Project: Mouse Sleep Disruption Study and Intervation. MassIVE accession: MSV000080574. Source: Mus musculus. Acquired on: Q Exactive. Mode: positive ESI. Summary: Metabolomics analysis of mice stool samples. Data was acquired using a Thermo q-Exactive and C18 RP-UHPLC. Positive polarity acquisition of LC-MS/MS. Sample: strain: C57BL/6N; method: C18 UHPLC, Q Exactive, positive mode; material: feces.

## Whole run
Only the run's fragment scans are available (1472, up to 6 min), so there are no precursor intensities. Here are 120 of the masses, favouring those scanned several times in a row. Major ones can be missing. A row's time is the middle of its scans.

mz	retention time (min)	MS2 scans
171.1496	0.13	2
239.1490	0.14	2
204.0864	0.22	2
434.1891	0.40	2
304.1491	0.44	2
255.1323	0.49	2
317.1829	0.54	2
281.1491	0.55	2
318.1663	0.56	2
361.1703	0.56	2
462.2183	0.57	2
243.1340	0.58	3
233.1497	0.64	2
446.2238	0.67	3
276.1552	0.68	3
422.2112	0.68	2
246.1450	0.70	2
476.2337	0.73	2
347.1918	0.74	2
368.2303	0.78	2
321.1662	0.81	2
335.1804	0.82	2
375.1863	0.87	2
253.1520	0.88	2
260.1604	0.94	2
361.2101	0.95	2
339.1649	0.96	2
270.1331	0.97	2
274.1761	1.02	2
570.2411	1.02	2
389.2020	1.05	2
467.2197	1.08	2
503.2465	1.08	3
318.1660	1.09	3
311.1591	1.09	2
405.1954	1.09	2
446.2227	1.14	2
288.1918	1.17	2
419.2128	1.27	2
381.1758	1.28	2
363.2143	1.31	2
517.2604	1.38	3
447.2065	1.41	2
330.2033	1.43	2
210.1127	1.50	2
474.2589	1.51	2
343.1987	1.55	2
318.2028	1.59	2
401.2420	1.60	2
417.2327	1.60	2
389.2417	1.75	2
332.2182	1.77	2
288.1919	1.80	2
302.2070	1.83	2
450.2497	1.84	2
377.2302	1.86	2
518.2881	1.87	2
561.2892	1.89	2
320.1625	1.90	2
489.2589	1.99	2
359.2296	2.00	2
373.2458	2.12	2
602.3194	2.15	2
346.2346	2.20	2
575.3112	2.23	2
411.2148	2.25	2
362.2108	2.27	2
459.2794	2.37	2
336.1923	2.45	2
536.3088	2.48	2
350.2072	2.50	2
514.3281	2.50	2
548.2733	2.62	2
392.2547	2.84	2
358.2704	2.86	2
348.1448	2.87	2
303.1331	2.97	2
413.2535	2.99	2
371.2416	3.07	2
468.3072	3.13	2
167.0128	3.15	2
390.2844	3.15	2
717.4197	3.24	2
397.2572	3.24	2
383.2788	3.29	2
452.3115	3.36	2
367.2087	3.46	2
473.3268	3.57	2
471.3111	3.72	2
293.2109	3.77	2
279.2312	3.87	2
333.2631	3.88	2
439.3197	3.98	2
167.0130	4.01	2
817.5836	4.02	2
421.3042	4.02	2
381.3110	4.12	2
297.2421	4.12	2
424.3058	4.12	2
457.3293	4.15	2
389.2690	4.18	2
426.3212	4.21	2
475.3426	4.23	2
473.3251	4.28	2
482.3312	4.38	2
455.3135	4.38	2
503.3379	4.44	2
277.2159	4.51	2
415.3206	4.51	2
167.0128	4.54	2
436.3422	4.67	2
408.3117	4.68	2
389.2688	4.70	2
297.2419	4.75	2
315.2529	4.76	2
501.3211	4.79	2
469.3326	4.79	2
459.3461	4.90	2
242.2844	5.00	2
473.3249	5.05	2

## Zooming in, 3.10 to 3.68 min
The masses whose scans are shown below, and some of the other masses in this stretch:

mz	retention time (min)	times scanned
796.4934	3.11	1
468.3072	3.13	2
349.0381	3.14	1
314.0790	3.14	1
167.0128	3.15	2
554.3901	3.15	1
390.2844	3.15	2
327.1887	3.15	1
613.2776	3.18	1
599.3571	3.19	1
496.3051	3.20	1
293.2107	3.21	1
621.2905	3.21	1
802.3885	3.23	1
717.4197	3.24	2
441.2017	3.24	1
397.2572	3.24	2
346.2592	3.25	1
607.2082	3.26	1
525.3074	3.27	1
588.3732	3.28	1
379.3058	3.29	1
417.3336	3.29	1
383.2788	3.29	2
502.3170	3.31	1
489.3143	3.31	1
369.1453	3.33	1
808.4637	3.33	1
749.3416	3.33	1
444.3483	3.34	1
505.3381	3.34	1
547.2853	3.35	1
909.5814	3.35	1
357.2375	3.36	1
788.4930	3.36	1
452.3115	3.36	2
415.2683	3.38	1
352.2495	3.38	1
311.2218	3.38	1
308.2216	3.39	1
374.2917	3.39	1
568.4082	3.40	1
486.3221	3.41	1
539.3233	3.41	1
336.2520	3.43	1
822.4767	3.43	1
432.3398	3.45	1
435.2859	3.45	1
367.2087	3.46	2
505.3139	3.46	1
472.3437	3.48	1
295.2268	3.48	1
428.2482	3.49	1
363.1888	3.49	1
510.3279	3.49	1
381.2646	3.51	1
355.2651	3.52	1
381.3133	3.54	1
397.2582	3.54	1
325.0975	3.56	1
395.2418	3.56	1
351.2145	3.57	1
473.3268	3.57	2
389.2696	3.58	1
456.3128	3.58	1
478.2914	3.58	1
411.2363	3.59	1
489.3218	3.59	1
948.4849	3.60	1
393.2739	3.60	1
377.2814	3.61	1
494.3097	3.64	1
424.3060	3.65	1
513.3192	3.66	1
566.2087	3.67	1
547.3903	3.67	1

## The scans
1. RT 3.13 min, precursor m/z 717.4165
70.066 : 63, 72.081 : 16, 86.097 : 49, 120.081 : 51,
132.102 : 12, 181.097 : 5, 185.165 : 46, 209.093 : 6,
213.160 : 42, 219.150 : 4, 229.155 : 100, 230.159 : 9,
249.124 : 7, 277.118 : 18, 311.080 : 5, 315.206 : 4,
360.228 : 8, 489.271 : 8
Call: Likely formula C36H56N6O9 ([M+H]+, ion C36H57N6O9+). Class: Polypeptides.
Peak formulas, by exact mass:
  489.271 = C25H37N4O6+
  360.228 = C20H30N3O3+
  315.206 = C19H27N2O2+
  277.118 = C14H17N2O4+
  249.124 = C13H17N2O3+
  229.155 = C11H21N2O3+
  219.150 = C13H19N2O+
  213.160 = C11H21N2O2+
  209.093 = C10H13N2O3+
  185.165 = C10H21N2O+
  181.097 = C9H13N2O2+
  132.102 = C6H14NO2+
  86.097 = C5H12N+
  72.081 = C4H10N+
  70.066 = C4H8N+

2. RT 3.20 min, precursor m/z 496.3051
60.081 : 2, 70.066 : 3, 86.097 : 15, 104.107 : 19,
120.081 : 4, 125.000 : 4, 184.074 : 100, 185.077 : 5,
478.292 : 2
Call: [M+H]+ of PC 15:0, C23H46NO8P.
Peak formulas, by exact mass:
  184.074 = C5H15NO4P+
  125.000 = C2H6O4P+
  104.107 = C5H14NO+
  86.097 = C5H12N+

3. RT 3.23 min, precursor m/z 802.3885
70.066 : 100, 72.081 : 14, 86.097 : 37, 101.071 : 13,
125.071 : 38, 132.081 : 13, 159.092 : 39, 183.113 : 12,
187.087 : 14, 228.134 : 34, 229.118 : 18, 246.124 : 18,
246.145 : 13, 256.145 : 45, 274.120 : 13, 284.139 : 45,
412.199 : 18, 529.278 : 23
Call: Likely formula C40H51N9O9 ([M+H]+, ion C40H52N9O9+).
Peak formulas, by exact mass:
  284.139 = C16H18N3O2+
  274.120 = C14H16N3O3+
  256.145 = C15H18N3O+
  246.124 = C13H16N3O2+
  229.118 = C10H17N2O4+
  228.134 = C10H18N3O3+
  187.087 = C11H11N2O+
  183.113 = C9H15N2O2+
  159.092 = C10H11N2+
  132.081 = C9H10N+
  125.071 = C6H9N2O+
  101.071 = C4H9N2O+
  86.097 = C5H12N+
  72.081 = C4H10N+
  70.066 = C4H8N+
Chance of each structure for C40H51N9O9 [M+H]+:
  CC(C)C(NC(=O)C(CCC(N)=O)NC(=O)C(Cc1c[nH]c2ccccc12)NC(=O)C1CCCN1C(=O)C(Cc1c[nH]c2ccccc12)NC(=O)C(N)CO)C(=O)O (in silico) 12%
  something else 88%

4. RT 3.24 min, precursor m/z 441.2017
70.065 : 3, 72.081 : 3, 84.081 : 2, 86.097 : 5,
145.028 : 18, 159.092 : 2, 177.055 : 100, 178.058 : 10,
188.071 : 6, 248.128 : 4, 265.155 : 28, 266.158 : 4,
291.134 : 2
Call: Formula C24H28N2O6, ion [M+H]+. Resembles Diferuloyl putrescine (COc1cc(C=CC(=O)NCCCCNC(=O)C=Cc2ccc(O)c(OC)c2)ccc1O) but not peak for peak; possibly an isomer. Belongs to Phenols.
Peak formulas, by exact mass:
  291.134 = C15H19N2O4+
  265.155 = C14H21N2O3+
  248.128 = C14H18NO3+
  177.055 = C10H9O3+
  145.028 = C9H5O2+

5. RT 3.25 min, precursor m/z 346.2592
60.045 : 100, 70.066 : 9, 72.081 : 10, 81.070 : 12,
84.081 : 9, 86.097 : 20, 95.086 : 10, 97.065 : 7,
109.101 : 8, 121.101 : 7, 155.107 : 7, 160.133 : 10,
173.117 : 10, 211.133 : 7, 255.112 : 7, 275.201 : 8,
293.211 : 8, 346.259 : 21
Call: Ion formula C18H36NO5+; adduct and structure open.
Peak formulas, by exact mass:
  346.259 = C18H36NO5+ (precursor)
  293.211 = C18H29O3+ (2 H2O + NH3 lost)
  275.201 = C18H27O2+
  173.117 = C9H17O3+
  160.133 = C8H18NO2+
  155.107 = C9H15O2+
  121.101 = C9H13+
  109.101 = C8H13+
  97.065 = C6H9O+
  95.086 = C7H11+
  86.097 = C5H12N+
  84.081 = C5H10N+
  81.070 = C6H9+
  72.081 = C4H10N+
  70.066 = C4H8N+
  60.045 = C2H6NO+

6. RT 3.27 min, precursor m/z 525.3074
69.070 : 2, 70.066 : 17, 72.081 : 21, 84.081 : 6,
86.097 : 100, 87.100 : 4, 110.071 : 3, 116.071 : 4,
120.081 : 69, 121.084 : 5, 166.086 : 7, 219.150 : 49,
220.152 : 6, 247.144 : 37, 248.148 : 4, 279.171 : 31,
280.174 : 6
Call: Ion formula C29H41N4O5+; adduct and structure open.
Peak formulas, by exact mass:
  279.171 = C15H23N2O3+
  247.144 = C14H19N2O2+
  219.150 = C13H19N2O+
  166.086 = C9H12NO2+
  86.097 = C5H12N+
  84.081 = C5H10N+
  72.081 = C4H10N+
  70.066 = C4H8N+

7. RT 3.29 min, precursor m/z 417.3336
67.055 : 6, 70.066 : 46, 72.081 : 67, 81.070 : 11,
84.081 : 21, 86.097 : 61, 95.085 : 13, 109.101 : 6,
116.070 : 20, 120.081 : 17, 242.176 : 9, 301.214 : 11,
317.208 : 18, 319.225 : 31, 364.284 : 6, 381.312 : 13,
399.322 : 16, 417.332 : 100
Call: Ion formula C22H45N2O5+; adduct and structure open.
Peak formulas, by exact mass:
  417.332 = C22H45N2O5+ (precursor)
  399.322 = C22H43N2O4+ (H2O lost)
  381.312 = C22H41N2O3+ (2 H2O lost)
  364.284 = C22H38NO3+ (2 H2O + NH3 lost)
  319.225 = C15H31N2O5+ (C7H14 lost)
  317.208 = C15H29N2O5+
  301.214 = C15H29N2O4+
  242.176 = C13H24NO3+
  116.070 = C5H10NO2+
  109.101 = C8H13+
  95.085 = C7H11+
  86.097 = C5H12N+
  84.081 = C5H10N+
  81.070 = C6H9+
  72.081 = C4H10N+
  70.066 = C4H8N+
  67.055 = C5H7+

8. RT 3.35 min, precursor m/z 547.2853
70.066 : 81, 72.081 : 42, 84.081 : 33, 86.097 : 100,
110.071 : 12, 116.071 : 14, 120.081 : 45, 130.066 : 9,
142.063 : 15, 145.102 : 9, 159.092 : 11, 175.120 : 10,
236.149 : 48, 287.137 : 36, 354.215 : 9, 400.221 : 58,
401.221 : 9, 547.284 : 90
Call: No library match. No formula scored well. Small ions: 159.092 C10H11N2+, 145.102 C11H13+, 130.066 C9H8N+, 116.071 C5H10NO2+, 86.097 C5H12N+, 84.081 C5H10N+, 72.081 C4H10N+, 70.066 C4H8N+. Commonly read as 86.097 (leucine or isoleucine immonium), 84.081 (lysine or pipecolate immonium), 70.066 (proline immonium), though other structures fit.

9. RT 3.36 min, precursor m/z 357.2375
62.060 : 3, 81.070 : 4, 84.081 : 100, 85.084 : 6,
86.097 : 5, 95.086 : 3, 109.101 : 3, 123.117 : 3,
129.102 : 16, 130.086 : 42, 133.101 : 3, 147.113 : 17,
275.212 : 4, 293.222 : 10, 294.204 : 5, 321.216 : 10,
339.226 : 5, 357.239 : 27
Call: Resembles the [M+H]+ spectrum of FA 12:2 amide of lysine (m/z 325.2486); the precursor differs by +O2. Likely C18H32N2O5, observed as [M+H]+. Suggests two more oxygens. Treat the relationship as a lead only.
Peak formulas, by exact mass:
  357.239 = C18H33N2O5+ (precursor)
  321.216 = C18H29N2O3+ (2 H2O lost)
  147.113 = C6H15N2O2+
  133.101 = C10H13+
  130.086 = C6H12NO2+
  129.102 = C6H13N2O+
  123.117 = C9H15+
  109.101 = C8H13+
  95.086 = C7H11+
  86.097 = C5H12N+
  84.081 = C5H10N+
  81.070 = C6H9+

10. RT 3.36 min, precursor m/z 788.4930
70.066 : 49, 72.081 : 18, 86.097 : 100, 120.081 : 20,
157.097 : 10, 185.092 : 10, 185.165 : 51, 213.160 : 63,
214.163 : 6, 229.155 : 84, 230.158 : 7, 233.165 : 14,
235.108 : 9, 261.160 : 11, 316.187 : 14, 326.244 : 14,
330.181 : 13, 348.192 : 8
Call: Likely formula C40H65N7O9 ([M+H]+, ion C40H66N7O9+). Class: Polypeptides.
Peak formulas, by exact mass:
  330.181 = C18H24N3O3+
  326.244 = C17H32N3O3+
  261.160 = C15H21N2O2+
  235.108 = C12H15N2O3+
  233.165 = C14H21N2O+
  229.155 = C11H21N2O3+
  213.160 = C11H21N2O2+
  185.165 = C10H21N2O+
  185.092 = C8H13N2O3+
  157.097 = C7H13N2O2+
  86.097 = C5H12N+
  72.081 = C4H10N+
  70.066 = C4H8N+

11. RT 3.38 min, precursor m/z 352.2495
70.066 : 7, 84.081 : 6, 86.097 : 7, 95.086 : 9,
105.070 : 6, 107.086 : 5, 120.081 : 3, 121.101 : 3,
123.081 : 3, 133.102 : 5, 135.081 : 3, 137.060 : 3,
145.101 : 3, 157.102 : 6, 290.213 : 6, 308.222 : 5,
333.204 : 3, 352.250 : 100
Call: Tentative composition C20H34NO4+.
Peak formulas, by exact mass:
  352.250 = C20H34NO4+ (precursor)
  308.222 = C18H30NO3+ (C2H4O lost)
  290.213 = C18H28NO2+ (C2H6O2 lost)
  157.102 = C12H13+
  145.101 = C11H13+
  137.060 = C8H9O2+
  135.081 = C9H11O+
  133.102 = C10H13+
  123.081 = C8H11O+
  121.101 = C9H13+
  107.086 = C8H11+
  105.070 = C8H9+
  95.086 = C7H11+
  86.097 = C5H12N+
  84.081 = C5H10N+
  70.066 = C4H8N+

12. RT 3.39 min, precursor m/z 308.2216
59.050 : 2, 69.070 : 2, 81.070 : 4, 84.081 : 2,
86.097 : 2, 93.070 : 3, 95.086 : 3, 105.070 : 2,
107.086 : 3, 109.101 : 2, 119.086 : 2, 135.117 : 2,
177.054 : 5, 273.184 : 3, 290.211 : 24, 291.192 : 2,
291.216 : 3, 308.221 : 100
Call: Ion formula C18H30NO3+; adduct and structure open.
Peak formulas, by exact mass:
  308.221 = C18H30NO3+ (precursor)
  290.211 = C18H28NO2+ (H2O lost)
  273.184 = C18H25O2+ (H2O + NH3 lost)
  135.117 = C10H15+
  119.086 = C9H11+
  109.101 = C8H13+
  107.086 = C8H11+
  105.070 = C8H9+
  95.086 = C7H11+
  93.070 = C7H9+
  86.097 = C5H12N+
  84.081 = C5H10N+
  81.070 = C6H9+
  69.070 = C5H9+
  59.050 = C3H7O+

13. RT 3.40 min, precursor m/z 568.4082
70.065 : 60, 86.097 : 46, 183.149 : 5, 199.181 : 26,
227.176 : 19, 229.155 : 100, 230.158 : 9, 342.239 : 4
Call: Likely formula C29H53N5O6 ([M+H]+, ion C29H54N5O6+).
Peak formulas, by exact mass:
  229.155 = C11H21N2O3+
  227.176 = C12H23N2O2+
  199.181 = C11H23N2O+
  183.149 = C10H19N2O+
  86.097 = C5H12N+
  70.065 = C4H8N+

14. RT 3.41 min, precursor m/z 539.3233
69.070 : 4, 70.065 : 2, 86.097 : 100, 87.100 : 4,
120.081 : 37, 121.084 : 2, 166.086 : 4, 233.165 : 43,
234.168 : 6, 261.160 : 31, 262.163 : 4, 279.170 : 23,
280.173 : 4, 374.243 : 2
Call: Ion formula C30H43N4O5+; adduct and structure open. Class: Polypeptides.
Peak formulas, by exact mass:
  279.170 = C15H23N2O3+
  261.160 = C15H21N2O2+
  233.165 = C14H21N2O+
  166.086 = C9H12NO2+
  86.097 = C5H12N+

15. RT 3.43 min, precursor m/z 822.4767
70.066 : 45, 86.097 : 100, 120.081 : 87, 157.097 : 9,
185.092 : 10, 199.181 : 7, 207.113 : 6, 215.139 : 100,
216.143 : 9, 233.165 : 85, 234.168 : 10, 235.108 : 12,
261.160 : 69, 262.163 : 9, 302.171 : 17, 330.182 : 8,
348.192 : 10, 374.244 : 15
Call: Likely formula C43H63N7O9 ([M+H]+, ion C43H64N7O9+).
Peak formulas, by exact mass:
  374.244 = C21H32N3O3+
  330.182 = C18H24N3O3+
  302.171 = C13H24N3O5+
  261.160 = C15H21N2O2+
  235.108 = C12H15N2O3+
  233.165 = C14H21N2O+
  215.139 = C10H19N2O3+
  207.113 = C11H15N2O2+
  199.181 = C11H23N2O+
  185.092 = C8H13N2O3+
  157.097 = C7H13N2O2+
  86.097 = C5H12N+
  70.066 = C4H8N+

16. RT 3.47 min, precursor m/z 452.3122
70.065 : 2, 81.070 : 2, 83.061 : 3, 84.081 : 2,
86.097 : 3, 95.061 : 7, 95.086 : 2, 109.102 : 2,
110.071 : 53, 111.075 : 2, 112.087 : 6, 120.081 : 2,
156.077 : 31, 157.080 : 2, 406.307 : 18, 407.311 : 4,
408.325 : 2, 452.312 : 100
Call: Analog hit: FA 18:2 amide of histidine | [M+H]+ | delta +34.0055 | +H2O2. Formula C24H41N3O5, [M+H]+. Likely change: two hydroxyls across a double bond. Treat the relationship as a lead only.
Peak formulas, by exact mass:
  452.312 = C24H42N3O5+ (precursor)
  406.307 = C23H40N3O3+ (CH2O2 lost)
  156.077 = C6H10N3O2+
  112.087 = C5H10N3+
  110.071 = C5H8N3+
  95.086 = C7H11+
  95.061 = C5H7N2+
  83.061 = C4H7N2+
  81.070 = C6H9+

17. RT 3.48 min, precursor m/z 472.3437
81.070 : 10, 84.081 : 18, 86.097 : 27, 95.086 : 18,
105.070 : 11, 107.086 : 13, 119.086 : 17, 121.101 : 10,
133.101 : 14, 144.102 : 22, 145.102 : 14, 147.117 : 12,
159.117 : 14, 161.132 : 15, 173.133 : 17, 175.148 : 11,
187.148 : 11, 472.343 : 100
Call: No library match. Ranked ion formulas (unconfirmed): C29H46NO4+ 0.52. Assuming C29H46NO4+: assigned product ions: 187.148 C14H19+, 175.148 C13H19+, 173.133 C13H17+, 161.132 C12H17+, 159.117 C12H15+, 147.117 C11H15+, 145.102 C11H13+, 144.102 C7H14NO2+, 133.101 C10H13+, 121.101 C9H13+, 119.086 C9H11+, 107.086 C8H11+, 105.070 C8H9+, 95.086 C7H11+, 86.097 C5H12N+, 84.081 C5H10N+, 81.070 C6H9+.

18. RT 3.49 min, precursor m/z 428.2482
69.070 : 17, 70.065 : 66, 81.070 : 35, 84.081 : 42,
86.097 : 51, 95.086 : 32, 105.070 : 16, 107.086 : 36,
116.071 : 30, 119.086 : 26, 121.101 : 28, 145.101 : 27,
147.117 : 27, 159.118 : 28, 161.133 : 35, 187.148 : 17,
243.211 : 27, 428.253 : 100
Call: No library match. Ranked ion formulas (unconfirmed): C22H38NO5S+ 0.31. Small ions: 161.133 C12H17+, 159.118 C12H15+, 147.117 C11H15+, 145.101 C11H13+, 121.101 C9H13+, 119.086 C9H11+, 116.071 C5H10NO2+, 107.086 C8H11+, 105.070 C8H9+, 95.086 C7H11+, 86.097 C5H12N+, 84.081 C5H10N+, 81.070 C6H9+, 70.065 C4H8N+, 69.070 C5H9+. Commonly read as 86.097 (leucine or isoleucine immonium), 84.081 (lysine or pipecolate immonium), 70.065 (proline immonium), though other structures fit.

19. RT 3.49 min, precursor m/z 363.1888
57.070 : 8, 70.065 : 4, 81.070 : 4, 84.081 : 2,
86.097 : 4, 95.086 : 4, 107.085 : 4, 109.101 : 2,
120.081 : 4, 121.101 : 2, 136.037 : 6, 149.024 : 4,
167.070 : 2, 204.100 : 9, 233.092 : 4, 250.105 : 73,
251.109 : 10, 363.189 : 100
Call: Likely formula C17H28N2O5 ([M+Na]+, ion C17H28N2NaO5+). Class: Carboxylic acids and derivatives.
Peak formulas, by exact mass:
  363.189 = C17H28N2NaO5+ (precursor)
  250.105 = C11H17NNaO4+
  204.100 = C10H15NNaO2+
  149.024 = C8H5O3+
  136.037 = C5H7NNaO2+
  107.085 = C8H11+
  95.086 = C7H11+
  86.097 = C5H12N+
  81.070 = C6H9+
  70.065 = C4H8N+
  57.070 = C4H9+

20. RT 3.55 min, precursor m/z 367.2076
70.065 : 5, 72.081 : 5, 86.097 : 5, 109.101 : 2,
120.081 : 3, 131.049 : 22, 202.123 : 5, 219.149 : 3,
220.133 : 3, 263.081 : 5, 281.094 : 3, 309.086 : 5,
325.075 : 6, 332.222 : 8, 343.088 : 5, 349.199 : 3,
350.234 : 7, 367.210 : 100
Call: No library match. No formula scored well. Small ions: 109.101 C8H13+, 86.097 C5H12N+, 72.081 C4H10N+, 70.065 C4H8N+. Commonly read as 86.097 (leucine or isoleucine immonium), 70.065 (proline immonium), though other structures fit.

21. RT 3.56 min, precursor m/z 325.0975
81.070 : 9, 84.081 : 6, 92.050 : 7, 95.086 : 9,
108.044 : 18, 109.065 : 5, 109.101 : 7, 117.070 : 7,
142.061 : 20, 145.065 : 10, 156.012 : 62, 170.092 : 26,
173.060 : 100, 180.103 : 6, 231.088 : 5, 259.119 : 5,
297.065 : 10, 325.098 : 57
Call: Likely formula C13H16N4O4S ([M+H]+, ion C13H17N4O4S+). Class: Benzene and substituted derivatives.
Peak formulas, by exact mass:
  325.098 = C13H17N4O4S+ (precursor)
  297.065 = C11H13N4O4S+ (C2H4 lost)
  259.119 = C13H15N4O2+ (H2O2S lost)
  231.088 = C11H11N4O2+ (C2H6O2S lost)
  180.103 = C10H14NO2+
  173.060 = C11H9O2+
  170.092 = C7H12N3O2+
  156.012 = C6H6NO2S+
  145.065 = C10H9O+
  142.061 = C5H8N3O2+
  117.070 = C9H9+
  109.101 = C8H13+
  109.065 = C7H9O+
  108.044 = C6H6NO+
  95.086 = C7H11+
  92.050 = C6H6N+
  84.081 = C5H10N+
  81.070 = C6H9+

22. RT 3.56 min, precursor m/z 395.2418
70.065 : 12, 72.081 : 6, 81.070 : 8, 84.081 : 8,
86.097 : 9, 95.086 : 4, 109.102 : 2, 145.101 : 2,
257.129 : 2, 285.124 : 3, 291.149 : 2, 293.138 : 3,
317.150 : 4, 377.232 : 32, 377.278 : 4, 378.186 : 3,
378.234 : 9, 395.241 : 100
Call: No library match. Ranked ion formulas (unconfirmed): C21H32N4NaO2+ 0.10. Losses from the precursor: H2O to 377.232. Small ions: 145.101 C11H13+, 109.102 C8H13+, 95.086 C7H11+, 86.097 C5H12N+, 84.081 C5H10N+, 81.070 C6H9+, 72.081 C4H10N+, 70.065 C4H8N+. Commonly read as 86.097 (leucine or isoleucine immonium), 84.081 (lysine or pipecolate immonium), 70.065 (proline immonium), though other structures fit.

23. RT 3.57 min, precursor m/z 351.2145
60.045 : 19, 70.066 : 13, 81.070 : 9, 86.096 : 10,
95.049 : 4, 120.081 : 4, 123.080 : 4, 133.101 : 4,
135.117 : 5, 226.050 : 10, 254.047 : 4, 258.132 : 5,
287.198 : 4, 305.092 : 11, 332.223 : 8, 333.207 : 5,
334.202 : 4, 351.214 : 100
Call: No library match. No formula scored well. Losses from the precursor: CH2O2 + H2O to 287.198. Small ions: 135.117 C10H15+, 133.101 C10H13+, 86.096 C5H12N+, 81.070 C6H9+, 70.066 C4H8N+, 60.045 C2H6NO+. Commonly read as 86.096 (leucine or isoleucine immonium), 70.066 (proline immonium), though other structures fit.

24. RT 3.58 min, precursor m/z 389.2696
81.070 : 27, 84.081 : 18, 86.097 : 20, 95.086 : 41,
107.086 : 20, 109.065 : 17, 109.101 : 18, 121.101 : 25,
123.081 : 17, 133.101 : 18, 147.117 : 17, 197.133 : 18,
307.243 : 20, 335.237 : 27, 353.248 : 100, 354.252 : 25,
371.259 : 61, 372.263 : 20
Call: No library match. No formula scored well. Losses from the precursor: H2O to 371.259, 2 H2O to 353.248, 3 H2O to 335.237. Small ions: 147.117 C11H15+, 133.101 C10H13+, 121.101 C9H13+, 109.101 C8H13+, 107.086 C8H11+, 95.086 C7H11+, 86.097 C5H12N+, 84.081 C5H10N+, 81.070 C6H9+. Commonly read as 86.097 (leucine or isoleucine immonium), 84.081 (lysine or pipecolate immonium), though other structures fit.

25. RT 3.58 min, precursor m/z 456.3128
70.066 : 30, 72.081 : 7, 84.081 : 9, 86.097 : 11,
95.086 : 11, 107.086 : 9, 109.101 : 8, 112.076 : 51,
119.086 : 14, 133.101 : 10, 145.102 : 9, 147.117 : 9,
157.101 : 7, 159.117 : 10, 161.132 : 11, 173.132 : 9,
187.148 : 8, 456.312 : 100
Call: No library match. Ranked ion formulas (unconfirmed): C28H42NO4+ 0.45. Small ions: 173.132 C13H17+, 161.132 C12H17+, 159.117 C12H15+, 157.101 C12H13+, 147.117 C11H15+, 145.102 C11H13+, 133.101 C10H13+, 119.086 C9H11+, 109.101 C8H13+, 107.086 C8H11+, 95.086 C7H11+, 86.097 C5H12N+, 84.081 C5H10N+, 72.081 C4H10N+, 70.066 C4H8N+. Commonly read as 86.097 (leucine or isoleucine immonium), 84.081 (lysine or pipecolate immonium), 70.066 (proline immonium), though other structures fit.

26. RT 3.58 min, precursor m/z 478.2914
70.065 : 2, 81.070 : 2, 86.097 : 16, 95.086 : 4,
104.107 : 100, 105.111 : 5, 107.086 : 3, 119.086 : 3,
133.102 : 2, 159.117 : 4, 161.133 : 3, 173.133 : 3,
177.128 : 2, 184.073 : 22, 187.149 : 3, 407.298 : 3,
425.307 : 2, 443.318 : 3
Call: Likely formula C23H44NO7P ([M+H]+, ion C23H45NO7P+). Class: Glycerophospholipids.
Peak formulas, by exact mass:
  184.073 = C5H15NO4P+
  159.117 = C12H15+
  104.107 = C5H14NO+
  86.097 = C5H12N+

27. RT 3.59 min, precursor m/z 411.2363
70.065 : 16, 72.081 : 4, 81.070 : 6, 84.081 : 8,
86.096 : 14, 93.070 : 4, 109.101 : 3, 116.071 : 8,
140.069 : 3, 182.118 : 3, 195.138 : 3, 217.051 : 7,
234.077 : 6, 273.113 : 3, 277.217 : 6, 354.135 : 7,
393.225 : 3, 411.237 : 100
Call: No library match. No formula scored well. Losses from the precursor: H2O to 393.225. Small ions: 116.071 C5H10NO2+, 109.101 C8H13+, 93.070 C7H9+, 86.096 C5H12N+, 84.081 C5H10N+, 81.070 C6H9+, 72.081 C4H10N+, 70.065 C4H8N+. Commonly read as 86.096 (leucine or isoleucine immonium), 84.081 (lysine or pipecolate immonium), 70.065 (proline immonium), though other structures fit.

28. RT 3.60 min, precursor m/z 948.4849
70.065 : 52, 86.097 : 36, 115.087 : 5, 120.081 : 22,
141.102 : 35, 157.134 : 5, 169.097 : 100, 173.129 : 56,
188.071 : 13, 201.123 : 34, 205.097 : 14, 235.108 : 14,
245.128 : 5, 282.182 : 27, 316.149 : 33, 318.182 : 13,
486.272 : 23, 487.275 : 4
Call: Tentative composition C47H66N9O12+.
Peak formulas, by exact mass:
  318.182 = C17H24N3O3+
  282.182 = C14H24N3O3+
  245.128 = C14H17N2O2+
  235.108 = C12H15N2O3+
  205.097 = C11H13N2O2+
  201.123 = C9H17N2O3+
  188.071 = C11H10NO2+
  173.129 = C8H17N2O2+
  169.097 = C8H13N2O2+
  157.134 = C8H17N2O+
  141.102 = C7H13N2O+
  115.087 = C5H11N2O+
  86.097 = C5H12N+
  70.065 = C4H8N+

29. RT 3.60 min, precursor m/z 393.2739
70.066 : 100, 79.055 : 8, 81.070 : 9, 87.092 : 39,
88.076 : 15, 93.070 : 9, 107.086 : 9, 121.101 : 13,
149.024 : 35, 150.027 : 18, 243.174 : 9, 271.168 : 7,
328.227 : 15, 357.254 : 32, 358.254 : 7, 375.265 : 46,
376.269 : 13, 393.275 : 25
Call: Likely formula C22H36N2O4 ([M+H]+, ion C22H37N2O4+).
Peak formulas, by exact mass:
  393.275 = C22H37N2O4+ (precursor)
  375.265 = C22H35N2O3+ (H2O lost)
  357.254 = C22H33N2O2+ (2 H2O lost)
  328.227 = C21H30NO2+
  243.174 = C17H23O+
  149.024 = C8H5O3+
  121.101 = C9H13+
  107.086 = C8H11+
  93.070 = C7H9+
  88.076 = C4H10NO+
  87.092 = C4H11N2+
  81.070 = C6H9+
  79.055 = C6H7+
  70.066 = C4H8N+

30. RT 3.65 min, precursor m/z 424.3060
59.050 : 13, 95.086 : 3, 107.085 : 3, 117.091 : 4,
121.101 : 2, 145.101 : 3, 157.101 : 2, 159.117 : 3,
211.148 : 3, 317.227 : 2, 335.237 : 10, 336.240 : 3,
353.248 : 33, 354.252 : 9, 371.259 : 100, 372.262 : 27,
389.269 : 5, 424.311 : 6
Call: [M+NH4]+ of C24H38O5; probably 3-Dehydrocholic acid, CC(CCC(=O)O)C1CCC2C3C(O)CC4CC(=O)CCC4(C)C3CC(O)C12C or a near isomer. Class: Steroids and steroid derivatives.
Peak formulas, by exact mass:
  424.311 = C24H42NO5+ (precursor)
  389.269 = C24H37O4+ (H2O + NH3 lost)
  371.259 = C24H35O3+ (2 H2O + NH3 lost)
  353.248 = C24H33O2+
  335.237 = C24H31O+
  117.091 = C6H13O2+
  59.050 = C3H7O+
Chance of each structure for C24H38O5 [M+NH4]+:
  3-Dehydrocholic acid, CC(CCC(=O)O)C1CCC2C3C(O)CC4CC(=O)CCC4(C)C3CC(O)C12C 39%
  something else 61%

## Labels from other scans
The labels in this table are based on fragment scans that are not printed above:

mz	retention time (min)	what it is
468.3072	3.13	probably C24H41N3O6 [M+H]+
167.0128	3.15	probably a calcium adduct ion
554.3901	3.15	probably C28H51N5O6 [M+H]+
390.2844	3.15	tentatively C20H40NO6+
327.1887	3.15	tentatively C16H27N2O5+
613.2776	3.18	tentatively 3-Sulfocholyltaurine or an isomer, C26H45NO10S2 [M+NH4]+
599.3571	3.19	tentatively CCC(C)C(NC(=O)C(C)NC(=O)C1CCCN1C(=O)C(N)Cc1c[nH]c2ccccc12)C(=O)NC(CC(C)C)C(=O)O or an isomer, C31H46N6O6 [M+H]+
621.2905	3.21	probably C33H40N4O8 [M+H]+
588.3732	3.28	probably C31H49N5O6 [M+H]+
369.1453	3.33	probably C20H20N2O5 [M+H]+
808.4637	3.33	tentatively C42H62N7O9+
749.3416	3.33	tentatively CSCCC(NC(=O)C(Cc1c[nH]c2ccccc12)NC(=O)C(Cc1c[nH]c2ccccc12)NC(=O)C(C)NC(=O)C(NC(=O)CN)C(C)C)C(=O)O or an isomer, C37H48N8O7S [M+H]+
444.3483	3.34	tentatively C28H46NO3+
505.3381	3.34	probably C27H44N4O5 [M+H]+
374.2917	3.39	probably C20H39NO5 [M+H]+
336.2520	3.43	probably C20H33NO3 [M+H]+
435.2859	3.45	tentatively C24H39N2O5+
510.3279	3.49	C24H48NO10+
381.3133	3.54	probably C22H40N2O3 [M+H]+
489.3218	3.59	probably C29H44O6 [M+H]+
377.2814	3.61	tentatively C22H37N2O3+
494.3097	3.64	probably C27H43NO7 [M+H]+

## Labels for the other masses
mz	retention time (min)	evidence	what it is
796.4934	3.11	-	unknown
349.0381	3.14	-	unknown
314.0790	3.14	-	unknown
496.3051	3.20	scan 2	PC 15:0, C23H46NO8P [M+H]+
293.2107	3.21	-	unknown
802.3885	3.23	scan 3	probably C40H51N9O9 [M+H]+
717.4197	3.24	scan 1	probably C36H56N6O9 [M+H]+
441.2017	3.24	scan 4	tentatively Diferuloyl putrescine or an isomer, C24H28N2O6 [M+H]+
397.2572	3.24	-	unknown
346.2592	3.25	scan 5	C18H36NO5+
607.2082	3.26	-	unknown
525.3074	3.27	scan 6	C29H41N4O5+
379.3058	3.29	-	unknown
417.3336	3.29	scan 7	C22H45N2O5+
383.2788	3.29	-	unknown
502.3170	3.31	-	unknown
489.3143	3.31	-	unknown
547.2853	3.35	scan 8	unknown
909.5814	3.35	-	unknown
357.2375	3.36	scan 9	probably C18H32N2O5 [M+H]+
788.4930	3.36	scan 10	probably C40H65N7O9 [M+H]+
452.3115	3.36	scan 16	probably C24H41N3O5 [M+H]+
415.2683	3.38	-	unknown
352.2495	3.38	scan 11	tentatively C20H34NO4+
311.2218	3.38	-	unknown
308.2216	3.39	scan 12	C18H30NO3+
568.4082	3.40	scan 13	probably C29H53N5O6 [M+H]+
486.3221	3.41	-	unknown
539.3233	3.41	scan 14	C30H43N4O5+
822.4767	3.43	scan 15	probably C43H63N7O9 [M+H]+
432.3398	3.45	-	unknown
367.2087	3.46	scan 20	unknown
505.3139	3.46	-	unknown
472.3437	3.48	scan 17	unknown
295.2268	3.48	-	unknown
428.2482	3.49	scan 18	unknown
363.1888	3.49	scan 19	probably C17H28N2O5 [M+Na]+
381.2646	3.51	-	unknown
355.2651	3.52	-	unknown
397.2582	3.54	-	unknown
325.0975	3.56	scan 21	probably C13H16N4O4S [M+H]+
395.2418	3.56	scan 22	unknown
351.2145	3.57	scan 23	unknown
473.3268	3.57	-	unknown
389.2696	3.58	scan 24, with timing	probably [M+H-H2O]+ of the molecule that gives 424.3060 (likely 3-Dehydrocholic acid or an isomer)
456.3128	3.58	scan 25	unknown
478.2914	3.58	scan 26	probably C23H44NO7P [M+H]+
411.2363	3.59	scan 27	unknown
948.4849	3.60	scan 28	tentatively C47H66N9O12+
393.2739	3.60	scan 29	probably C22H36N2O4 [M+H]+
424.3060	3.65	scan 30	likely 3-Dehydrocholic acid or an isomer, C24H38O5 [M+NH4]+
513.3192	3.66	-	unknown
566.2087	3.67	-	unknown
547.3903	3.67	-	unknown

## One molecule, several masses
- At 3.65 min, 2 masses probably come from one molecule, likely 3-Dehydrocholic acid or an isomer (C24H38O5): 424.3060 [M+NH4]+ and 389.2696 [M+H-H2O]+.